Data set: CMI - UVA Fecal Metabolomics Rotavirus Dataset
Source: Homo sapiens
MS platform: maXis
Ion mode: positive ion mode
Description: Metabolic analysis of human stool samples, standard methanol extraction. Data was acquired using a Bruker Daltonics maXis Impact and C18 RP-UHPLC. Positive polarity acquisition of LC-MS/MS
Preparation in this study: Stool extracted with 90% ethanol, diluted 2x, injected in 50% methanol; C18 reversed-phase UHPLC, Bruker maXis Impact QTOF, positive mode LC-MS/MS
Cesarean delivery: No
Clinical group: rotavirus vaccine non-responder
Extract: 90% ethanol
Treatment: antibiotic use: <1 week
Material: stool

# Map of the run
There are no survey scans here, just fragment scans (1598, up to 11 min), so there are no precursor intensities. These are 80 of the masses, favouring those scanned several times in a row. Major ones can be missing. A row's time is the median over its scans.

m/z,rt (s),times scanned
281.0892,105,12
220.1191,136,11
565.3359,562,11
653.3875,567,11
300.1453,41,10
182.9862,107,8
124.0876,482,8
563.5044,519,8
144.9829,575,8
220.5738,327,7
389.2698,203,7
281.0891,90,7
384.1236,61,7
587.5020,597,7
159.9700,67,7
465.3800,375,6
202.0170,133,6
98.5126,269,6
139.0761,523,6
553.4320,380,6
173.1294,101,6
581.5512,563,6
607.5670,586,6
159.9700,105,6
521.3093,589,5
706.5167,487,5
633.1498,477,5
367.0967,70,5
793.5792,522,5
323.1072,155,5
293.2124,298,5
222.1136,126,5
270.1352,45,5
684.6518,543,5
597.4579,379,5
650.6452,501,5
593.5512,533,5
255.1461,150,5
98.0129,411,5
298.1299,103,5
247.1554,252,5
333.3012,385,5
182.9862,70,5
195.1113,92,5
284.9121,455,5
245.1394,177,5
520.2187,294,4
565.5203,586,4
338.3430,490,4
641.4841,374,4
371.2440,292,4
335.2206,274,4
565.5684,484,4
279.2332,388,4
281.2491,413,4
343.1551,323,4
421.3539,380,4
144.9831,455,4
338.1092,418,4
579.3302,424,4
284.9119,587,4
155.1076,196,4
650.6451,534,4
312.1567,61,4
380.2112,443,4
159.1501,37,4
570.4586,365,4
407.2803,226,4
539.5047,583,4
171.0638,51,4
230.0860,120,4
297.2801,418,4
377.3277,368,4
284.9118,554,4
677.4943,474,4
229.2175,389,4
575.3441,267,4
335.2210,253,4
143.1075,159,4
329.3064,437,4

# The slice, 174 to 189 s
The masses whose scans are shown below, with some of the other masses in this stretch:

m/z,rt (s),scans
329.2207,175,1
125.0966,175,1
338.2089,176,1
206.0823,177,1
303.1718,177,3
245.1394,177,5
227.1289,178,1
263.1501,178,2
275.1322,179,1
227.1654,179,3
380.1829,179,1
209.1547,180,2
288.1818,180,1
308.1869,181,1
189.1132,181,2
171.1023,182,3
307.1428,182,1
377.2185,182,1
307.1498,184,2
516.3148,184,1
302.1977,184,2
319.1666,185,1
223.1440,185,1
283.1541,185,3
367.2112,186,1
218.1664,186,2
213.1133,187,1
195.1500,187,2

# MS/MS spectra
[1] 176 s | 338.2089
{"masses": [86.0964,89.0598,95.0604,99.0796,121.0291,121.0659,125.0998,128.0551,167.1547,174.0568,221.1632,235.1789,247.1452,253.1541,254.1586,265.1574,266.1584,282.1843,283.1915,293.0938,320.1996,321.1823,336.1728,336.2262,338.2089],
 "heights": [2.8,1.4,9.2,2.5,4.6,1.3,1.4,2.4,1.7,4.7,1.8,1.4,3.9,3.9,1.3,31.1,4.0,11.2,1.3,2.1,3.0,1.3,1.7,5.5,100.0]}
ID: Neutral losses: C3H9NO2 to 247.1452. Tentative formulas, best first: C17H28N3O4+, score 0.84. Top candidate: [M+H]+ of C17H27N3O4. If C17H28N3O4+: fragments: 321.1823 C17H25N2O4+, 320.1996 C17H26N3O3+, 283.1915 C16H27O4+, 247.1452 C14H19N2O2+, 167.1547 C10H19N2+, 121.0659 C8H9O+, 121.0291 C7H5O2+, 95.0604 C5H7N2+, 86.0964 C5H12N+.

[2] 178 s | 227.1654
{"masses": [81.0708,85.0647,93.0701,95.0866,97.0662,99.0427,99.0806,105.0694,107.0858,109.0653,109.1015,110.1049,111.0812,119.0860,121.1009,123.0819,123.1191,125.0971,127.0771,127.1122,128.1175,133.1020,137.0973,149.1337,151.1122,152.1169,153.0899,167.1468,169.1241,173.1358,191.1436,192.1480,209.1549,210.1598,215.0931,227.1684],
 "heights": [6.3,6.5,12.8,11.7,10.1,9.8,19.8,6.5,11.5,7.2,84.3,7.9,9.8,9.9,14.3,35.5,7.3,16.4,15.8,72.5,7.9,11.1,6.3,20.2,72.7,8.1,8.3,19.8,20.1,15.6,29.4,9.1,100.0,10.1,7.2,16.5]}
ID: The ion is C13H23O3+.
Fragment ions: 81.0708 C6H9+ | 85.0647 C5H9O+ | 93.0701 C7H9+ | 95.0866 C7H11+ | 99.0806 C6H11O+ | 105.0694 C8H9+ | 107.0858 C8H11+ | 109.0653 C7H9O+ | 109.1015 C8H13+ | 111.0812 C7H11O+ | 119.0860 C9H11+ | 121.1009 C9H13+ | 125.0971 C8H13O+ | 127.1122 C8H15O+ | 133.1020 C10H13+ | 137.0973 C9H13O+ | 149.1337 C11H17+ | 151.1122 C10H15O+ | 191.1436 C13H19O+ | 209.1549 C13H21O2+

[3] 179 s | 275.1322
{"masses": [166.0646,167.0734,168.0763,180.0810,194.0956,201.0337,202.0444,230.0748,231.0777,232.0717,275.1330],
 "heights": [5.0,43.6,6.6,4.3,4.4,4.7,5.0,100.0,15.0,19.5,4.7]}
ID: [M+H]+ of C16H19ClN2: chlorpheniramine, CN(C)CCC(c1ccc(Cl)cc1)c1ccccn1. This scan alone may not settle the call.
Structure candidates for C16H19ClN2 [M+H]+, most likely first: chlorpheniramine, CN(C)CCC(c1ccc(Cl)cc1)c1ccccn1, p=0.93 | other, p=0.07
Fragment ions: 167.0734 C12H9N+• | 230.0748 C14H13ClN+ | 275.1330 C16H20ClN2+ precursor

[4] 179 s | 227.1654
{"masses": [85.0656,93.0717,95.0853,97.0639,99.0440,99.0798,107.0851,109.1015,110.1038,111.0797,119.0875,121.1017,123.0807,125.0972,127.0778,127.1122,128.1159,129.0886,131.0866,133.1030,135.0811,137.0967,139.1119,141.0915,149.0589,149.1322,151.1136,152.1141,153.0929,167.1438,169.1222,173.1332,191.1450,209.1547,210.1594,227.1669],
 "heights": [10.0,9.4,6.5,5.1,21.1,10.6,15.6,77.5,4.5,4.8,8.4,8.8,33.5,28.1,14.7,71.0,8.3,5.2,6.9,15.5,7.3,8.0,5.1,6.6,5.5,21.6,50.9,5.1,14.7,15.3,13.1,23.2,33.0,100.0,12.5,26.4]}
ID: The ion is C13H23O3+.
Fragment ions: 85.0656 C5H9O+ | 95.0853 C7H11+ | 99.0440 C5H7O2+ | 107.0851 C8H11+ | 109.1015 C8H13+ | 121.1017 C9H13+ | 123.0807 C8H11O+ | 125.0972 C8H13O+ | 127.1122 C8H15O+ | 131.0866 C10H11+ | 137.0967 C9H13O+ | 139.1119 C9H15O+ | 141.0915 C8H13O2+ | 149.1322 C11H17+ | 167.1438 C11H19O+ | 169.1222 C10H17O2+ | 173.1332 C13H17+ | 209.1547 C13H21O2+ | 227.1669 C13H23O3+ precursor

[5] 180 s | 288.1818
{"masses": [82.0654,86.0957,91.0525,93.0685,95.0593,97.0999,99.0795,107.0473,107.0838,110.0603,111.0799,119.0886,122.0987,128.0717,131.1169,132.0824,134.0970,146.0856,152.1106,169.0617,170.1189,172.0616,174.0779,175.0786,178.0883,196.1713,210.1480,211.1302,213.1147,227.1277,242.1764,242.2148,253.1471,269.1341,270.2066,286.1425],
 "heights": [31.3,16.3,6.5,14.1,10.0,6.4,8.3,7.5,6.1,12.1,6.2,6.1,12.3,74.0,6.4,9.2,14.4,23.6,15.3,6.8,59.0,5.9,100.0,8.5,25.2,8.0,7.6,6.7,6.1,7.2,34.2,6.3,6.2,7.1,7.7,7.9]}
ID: C14H26NO5+; most likely C14H25NO5 as [M+H]+. No structure assigned. This scan alone may not settle the call.
Fragment ions: 82.0654 C5H8N+ | 110.0603 C6H8NO+ | 111.0799 C7H11O+ | 128.0717 C6H10NO2+ | 134.0970 C9H12N+ | 170.1189 C9H16NO2+ | 172.0616 C7H10NO4+ | 196.1713 C12H22NO+ | 227.1277 C12H19O4+ | 242.1764 C13H24NO3+

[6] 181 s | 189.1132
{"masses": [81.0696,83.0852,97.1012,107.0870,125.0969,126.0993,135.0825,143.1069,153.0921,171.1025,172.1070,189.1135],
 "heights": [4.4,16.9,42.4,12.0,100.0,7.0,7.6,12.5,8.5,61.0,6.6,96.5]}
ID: Neutral formula C9H16O4 ([M+H]+); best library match Azelaic acid, SMILES O=C(O)CCCCCCCC(=O)O. Lipid shorthand: FA 9:1;O2. A positional isomer or stereoisomer could give the same spectrum.
Fragment ions: 83.0852 C6H11+ | 97.1012 C7H13+ | 125.0969 C8H13O+ | 143.1069 C8H15O2+ | 153.0921 C9H13O2+ | 171.1025 C9H15O3+ | 189.1135 C9H17O4+ precursor

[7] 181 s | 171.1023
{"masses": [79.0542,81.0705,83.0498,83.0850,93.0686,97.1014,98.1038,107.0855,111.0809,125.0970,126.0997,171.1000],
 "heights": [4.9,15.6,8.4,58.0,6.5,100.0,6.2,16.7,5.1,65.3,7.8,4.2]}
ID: Elutes with scan 6, and the two masses fit one molecule, C9H16O4, as [M+H]+ there and [M+H-H2O]+ here. The ion is then C9H15O3+.
Fragment ions: 79.0542 C6H7+ | 81.0705 C6H9+ | 83.0498 C5H7O+ | 83.0850 C6H11+ | 97.1014 C7H13+ | 107.0855 C8H11+ | 111.0809 C7H11O+ | 125.0970 C8H13O+

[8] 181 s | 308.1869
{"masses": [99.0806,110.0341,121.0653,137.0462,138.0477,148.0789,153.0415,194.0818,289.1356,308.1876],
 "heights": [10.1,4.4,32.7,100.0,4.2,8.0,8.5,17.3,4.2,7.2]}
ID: Ion formula probably C17H26NO4+. This scan alone may not settle the call.

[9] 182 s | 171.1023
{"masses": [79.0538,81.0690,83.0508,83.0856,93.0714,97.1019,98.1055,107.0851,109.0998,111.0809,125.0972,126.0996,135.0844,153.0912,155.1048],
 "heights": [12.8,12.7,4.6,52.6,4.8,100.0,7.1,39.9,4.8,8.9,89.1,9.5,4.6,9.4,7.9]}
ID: Comes out with scan 6, and the two masses fit one molecule, C9H16O4, as [M+H]+ there and [M+H-H2O]+ here. That would make the ion C9H15O3+.
Fragment ions: 79.0538 C6H7+ | 83.0856 C6H11+ | 97.1019 C7H13+ | 107.0851 C8H11+ | 111.0809 C7H11O+ | 125.0972 C8H13O+ | 153.0912 C9H13O2+

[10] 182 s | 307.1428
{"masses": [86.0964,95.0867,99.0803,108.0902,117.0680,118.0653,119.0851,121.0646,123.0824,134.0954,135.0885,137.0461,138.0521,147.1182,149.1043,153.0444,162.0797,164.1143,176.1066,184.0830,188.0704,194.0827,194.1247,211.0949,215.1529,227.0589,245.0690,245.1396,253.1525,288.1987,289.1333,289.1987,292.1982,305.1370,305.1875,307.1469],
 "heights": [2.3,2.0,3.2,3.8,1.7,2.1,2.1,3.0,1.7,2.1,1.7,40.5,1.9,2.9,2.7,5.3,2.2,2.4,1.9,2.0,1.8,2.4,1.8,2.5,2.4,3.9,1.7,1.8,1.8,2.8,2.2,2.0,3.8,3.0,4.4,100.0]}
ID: Fragments with one fitting formula: 119.0851 C9H11+, 118.0653 C8H8N+, 86.0964 C5H12N+.

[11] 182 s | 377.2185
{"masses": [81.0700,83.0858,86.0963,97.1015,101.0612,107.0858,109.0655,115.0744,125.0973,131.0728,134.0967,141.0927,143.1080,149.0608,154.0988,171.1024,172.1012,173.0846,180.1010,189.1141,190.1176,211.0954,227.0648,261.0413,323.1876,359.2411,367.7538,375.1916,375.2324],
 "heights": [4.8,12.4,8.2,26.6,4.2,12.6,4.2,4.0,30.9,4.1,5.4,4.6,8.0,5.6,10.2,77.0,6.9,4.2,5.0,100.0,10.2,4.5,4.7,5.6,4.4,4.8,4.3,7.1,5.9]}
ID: Elutes with scan 6, and the two masses fit one molecule, C9H16O4, as [M+H]+ there and [2M+H]+ here. So this ion is probably C18H33O8+.
Fragment ions: 81.0700 C6H9+ | 83.0858 C6H11+ | 97.1015 C7H13+ | 107.0858 C8H11+ | 109.0655 C7H9O+ | 125.0973 C8H13O+ | 143.1080 C8H15O2+ | 149.0608 C9H9O2+ | 171.1024 C9H15O3+ | 323.1876 C18H27O5+

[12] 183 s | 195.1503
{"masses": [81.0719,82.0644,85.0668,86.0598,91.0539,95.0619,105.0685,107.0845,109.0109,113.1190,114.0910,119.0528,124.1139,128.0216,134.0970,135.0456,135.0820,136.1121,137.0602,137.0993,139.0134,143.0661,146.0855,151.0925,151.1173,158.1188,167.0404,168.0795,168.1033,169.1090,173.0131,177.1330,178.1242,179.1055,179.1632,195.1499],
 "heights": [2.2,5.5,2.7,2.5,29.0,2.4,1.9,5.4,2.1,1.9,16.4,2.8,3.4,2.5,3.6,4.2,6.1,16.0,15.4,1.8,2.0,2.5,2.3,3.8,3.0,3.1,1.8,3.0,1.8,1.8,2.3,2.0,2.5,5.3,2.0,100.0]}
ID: The ion is C11H19N2O+.
Fragment ions: 82.0644 C5H8N+ | 86.0598 C4H8NO+ | 91.0539 C7H7+ | 114.0910 C6H12NO+ | 134.0970 C9H12N+ | 136.1121 C9H14N+ | 178.1242 C11H16NO+ | 195.1499 C11H19N2O+ precursor

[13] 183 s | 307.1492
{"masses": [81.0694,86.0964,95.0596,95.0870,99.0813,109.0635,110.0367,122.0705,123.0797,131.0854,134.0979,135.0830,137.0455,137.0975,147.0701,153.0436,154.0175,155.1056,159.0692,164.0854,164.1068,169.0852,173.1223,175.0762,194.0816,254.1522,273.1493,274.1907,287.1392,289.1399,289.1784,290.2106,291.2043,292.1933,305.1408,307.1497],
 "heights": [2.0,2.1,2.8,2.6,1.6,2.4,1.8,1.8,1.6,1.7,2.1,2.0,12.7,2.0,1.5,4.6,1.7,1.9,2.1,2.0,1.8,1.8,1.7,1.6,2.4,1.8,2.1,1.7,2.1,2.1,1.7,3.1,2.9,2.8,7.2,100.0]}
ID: Fragments with one fitting formula: 131.0854 C10H11+, 99.0813 C6H11O+, 86.0964 C5H12N+, 81.0694 C6H9+. Often a marker: 86.0964 (leucine or isoleucine immonium); isomers are possible.

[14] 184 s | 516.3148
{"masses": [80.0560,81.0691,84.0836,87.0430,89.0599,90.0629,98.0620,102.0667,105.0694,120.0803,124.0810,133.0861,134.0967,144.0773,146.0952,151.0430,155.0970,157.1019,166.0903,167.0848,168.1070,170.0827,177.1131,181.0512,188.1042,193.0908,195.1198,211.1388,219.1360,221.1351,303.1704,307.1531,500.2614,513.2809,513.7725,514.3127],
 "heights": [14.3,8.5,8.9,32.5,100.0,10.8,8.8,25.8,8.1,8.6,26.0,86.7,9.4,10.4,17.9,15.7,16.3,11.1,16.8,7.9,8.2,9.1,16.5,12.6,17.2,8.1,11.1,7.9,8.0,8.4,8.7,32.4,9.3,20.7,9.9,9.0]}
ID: Fragments with one fitting formula: 157.1019 C12H13+, 134.0967 C9H12N+, 120.0803 C8H10N+, 105.0694 C8H9+, 89.0599 C4H9O2+. Often a marker: 89.0599 (polyethylene glycol unit); isomers are possible.

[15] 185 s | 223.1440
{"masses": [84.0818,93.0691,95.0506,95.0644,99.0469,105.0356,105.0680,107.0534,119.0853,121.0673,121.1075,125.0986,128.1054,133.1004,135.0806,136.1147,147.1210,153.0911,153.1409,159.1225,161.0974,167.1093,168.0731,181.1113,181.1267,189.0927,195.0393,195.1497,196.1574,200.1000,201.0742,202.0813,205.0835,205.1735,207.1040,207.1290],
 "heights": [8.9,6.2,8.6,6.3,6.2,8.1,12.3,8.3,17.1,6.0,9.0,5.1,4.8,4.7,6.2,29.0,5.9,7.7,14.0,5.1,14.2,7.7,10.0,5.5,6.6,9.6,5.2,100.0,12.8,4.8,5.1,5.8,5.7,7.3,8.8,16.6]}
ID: The ion is C12H19N2O2+. Class: Organooxygen compounds. This scan alone may not settle the call.
Fragment ions: 84.0818 C5H10N+ | 119.0853 C9H11+ | 135.0806 C9H11O+ | 153.0911 C9H13O2+ | 161.0974 C11H13O+ | 195.1497 C11H19N2O+

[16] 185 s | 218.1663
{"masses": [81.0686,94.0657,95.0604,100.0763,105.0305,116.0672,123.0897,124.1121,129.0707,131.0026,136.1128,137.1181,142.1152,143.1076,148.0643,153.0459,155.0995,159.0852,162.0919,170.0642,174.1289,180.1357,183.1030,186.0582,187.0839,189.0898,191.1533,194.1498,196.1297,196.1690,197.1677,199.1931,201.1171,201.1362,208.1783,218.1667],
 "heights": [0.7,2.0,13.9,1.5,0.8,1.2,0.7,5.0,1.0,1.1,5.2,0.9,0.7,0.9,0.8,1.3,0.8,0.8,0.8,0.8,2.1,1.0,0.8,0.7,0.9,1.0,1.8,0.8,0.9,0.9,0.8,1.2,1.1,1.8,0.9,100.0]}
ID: C13H20N3+; most likely C13H19N3 as [M+H]+. No structure assigned.
Fragment ions: 94.0657 C6H8N+ | 95.0604 C5H7N2+ | 124.1121 C8H14N+ | 129.0707 C10H9+ | 136.1128 C9H14N+ | 174.1289 C12H16N+ | 218.1667 C13H20N3+ precursor

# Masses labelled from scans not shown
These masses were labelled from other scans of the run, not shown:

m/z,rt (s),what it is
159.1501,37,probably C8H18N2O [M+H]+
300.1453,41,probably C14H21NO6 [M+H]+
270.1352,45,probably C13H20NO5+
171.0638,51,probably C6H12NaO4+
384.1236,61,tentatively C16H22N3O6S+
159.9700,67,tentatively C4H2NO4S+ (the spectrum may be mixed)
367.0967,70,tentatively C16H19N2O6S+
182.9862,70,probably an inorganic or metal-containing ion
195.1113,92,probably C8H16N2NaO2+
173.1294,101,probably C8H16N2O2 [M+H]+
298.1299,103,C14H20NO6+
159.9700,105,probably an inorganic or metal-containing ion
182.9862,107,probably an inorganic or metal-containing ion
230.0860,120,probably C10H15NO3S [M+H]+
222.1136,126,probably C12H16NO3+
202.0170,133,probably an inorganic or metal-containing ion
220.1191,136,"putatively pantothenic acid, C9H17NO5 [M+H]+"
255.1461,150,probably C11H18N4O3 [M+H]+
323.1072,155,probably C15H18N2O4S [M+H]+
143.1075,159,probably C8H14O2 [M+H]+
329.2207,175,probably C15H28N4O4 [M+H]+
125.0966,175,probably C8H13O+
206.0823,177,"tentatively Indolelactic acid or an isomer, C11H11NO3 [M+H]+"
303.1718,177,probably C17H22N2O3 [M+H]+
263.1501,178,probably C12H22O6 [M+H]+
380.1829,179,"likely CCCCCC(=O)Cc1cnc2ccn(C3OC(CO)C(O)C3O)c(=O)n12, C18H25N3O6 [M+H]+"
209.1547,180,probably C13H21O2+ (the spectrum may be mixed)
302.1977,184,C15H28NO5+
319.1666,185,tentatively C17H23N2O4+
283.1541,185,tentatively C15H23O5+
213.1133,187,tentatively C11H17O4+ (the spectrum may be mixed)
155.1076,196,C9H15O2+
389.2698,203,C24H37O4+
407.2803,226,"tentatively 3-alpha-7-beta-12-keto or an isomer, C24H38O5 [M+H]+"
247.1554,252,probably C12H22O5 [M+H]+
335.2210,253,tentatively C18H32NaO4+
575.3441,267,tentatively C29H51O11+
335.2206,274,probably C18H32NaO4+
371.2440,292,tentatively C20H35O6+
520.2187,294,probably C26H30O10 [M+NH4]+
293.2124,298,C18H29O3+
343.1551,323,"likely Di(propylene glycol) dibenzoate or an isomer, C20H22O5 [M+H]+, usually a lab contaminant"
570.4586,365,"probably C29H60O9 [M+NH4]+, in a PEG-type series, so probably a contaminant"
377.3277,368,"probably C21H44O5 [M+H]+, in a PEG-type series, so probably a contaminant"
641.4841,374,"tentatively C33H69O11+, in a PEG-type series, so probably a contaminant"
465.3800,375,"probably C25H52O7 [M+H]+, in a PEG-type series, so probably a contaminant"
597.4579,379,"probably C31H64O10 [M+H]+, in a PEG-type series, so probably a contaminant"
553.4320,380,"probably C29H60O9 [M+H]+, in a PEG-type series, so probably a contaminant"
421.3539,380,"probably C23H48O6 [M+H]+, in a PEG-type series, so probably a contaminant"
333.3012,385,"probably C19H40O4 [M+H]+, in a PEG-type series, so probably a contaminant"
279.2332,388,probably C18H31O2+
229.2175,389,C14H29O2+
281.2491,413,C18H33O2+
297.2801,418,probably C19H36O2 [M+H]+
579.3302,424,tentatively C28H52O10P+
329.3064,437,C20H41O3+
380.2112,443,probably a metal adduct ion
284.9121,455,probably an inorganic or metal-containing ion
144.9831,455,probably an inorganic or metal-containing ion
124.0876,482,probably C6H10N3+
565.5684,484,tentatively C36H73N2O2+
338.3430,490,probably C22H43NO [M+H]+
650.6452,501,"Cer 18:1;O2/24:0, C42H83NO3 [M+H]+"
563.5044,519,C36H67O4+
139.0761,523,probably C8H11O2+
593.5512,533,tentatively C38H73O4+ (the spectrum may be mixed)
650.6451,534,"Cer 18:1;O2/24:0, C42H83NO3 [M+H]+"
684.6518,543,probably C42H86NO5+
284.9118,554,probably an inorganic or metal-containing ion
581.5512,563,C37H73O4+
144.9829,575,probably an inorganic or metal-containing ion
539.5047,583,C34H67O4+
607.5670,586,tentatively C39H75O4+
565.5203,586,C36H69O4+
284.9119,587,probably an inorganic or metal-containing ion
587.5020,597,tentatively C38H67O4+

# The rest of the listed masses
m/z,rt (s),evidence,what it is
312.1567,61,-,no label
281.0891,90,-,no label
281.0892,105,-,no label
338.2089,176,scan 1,no label
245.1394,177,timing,probably [M+H-H2O]+ of the molecule that gives 263.1501 (C12H22O6)
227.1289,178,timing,probably [M+H-2H2O]+ of the molecule that gives 263.1501 (C12H22O6)
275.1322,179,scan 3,"likely chlorpheniramine, C16H19ClN2 [M+H]+"
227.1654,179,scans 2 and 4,C13H23O3+
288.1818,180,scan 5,probably C14H25NO5 [M+H]+
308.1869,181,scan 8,tentatively C17H26NO4+
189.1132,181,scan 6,"putatively Azelaic acid, C9H16O4 [M+H]+"
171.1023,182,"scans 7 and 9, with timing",probably [M+H-H2O]+ of the molecule that gives 189.1132 (putatively Azelaic acid)
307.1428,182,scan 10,no label
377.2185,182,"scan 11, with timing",probably [2M+H]+ of the molecule that gives 189.1132 (putatively Azelaic acid)
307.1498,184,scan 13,no label
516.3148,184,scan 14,no label
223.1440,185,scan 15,probably C12H19N2O2+
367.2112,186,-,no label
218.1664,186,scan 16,probably C13H19N3 [M+H]+
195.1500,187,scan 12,C11H19N2O+
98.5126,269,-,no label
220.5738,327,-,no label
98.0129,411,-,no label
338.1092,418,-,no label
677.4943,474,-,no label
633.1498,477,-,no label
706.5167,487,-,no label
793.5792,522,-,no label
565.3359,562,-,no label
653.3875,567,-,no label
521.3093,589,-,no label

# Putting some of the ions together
- At 178 s, 3 masses probably come from one molecule, C12H22O6: 263.1501 [M+H]+, 245.1394 [M+H-H2O]+ and 227.1289 [M+H-2H2O]+.
- At 181 s, 3 masses probably come from one molecule, putatively Azelaic acid (C9H16O4): 189.1132 [M+H]+, 171.1023 [M+H-H2O]+ and 377.2185 [2M+H]+.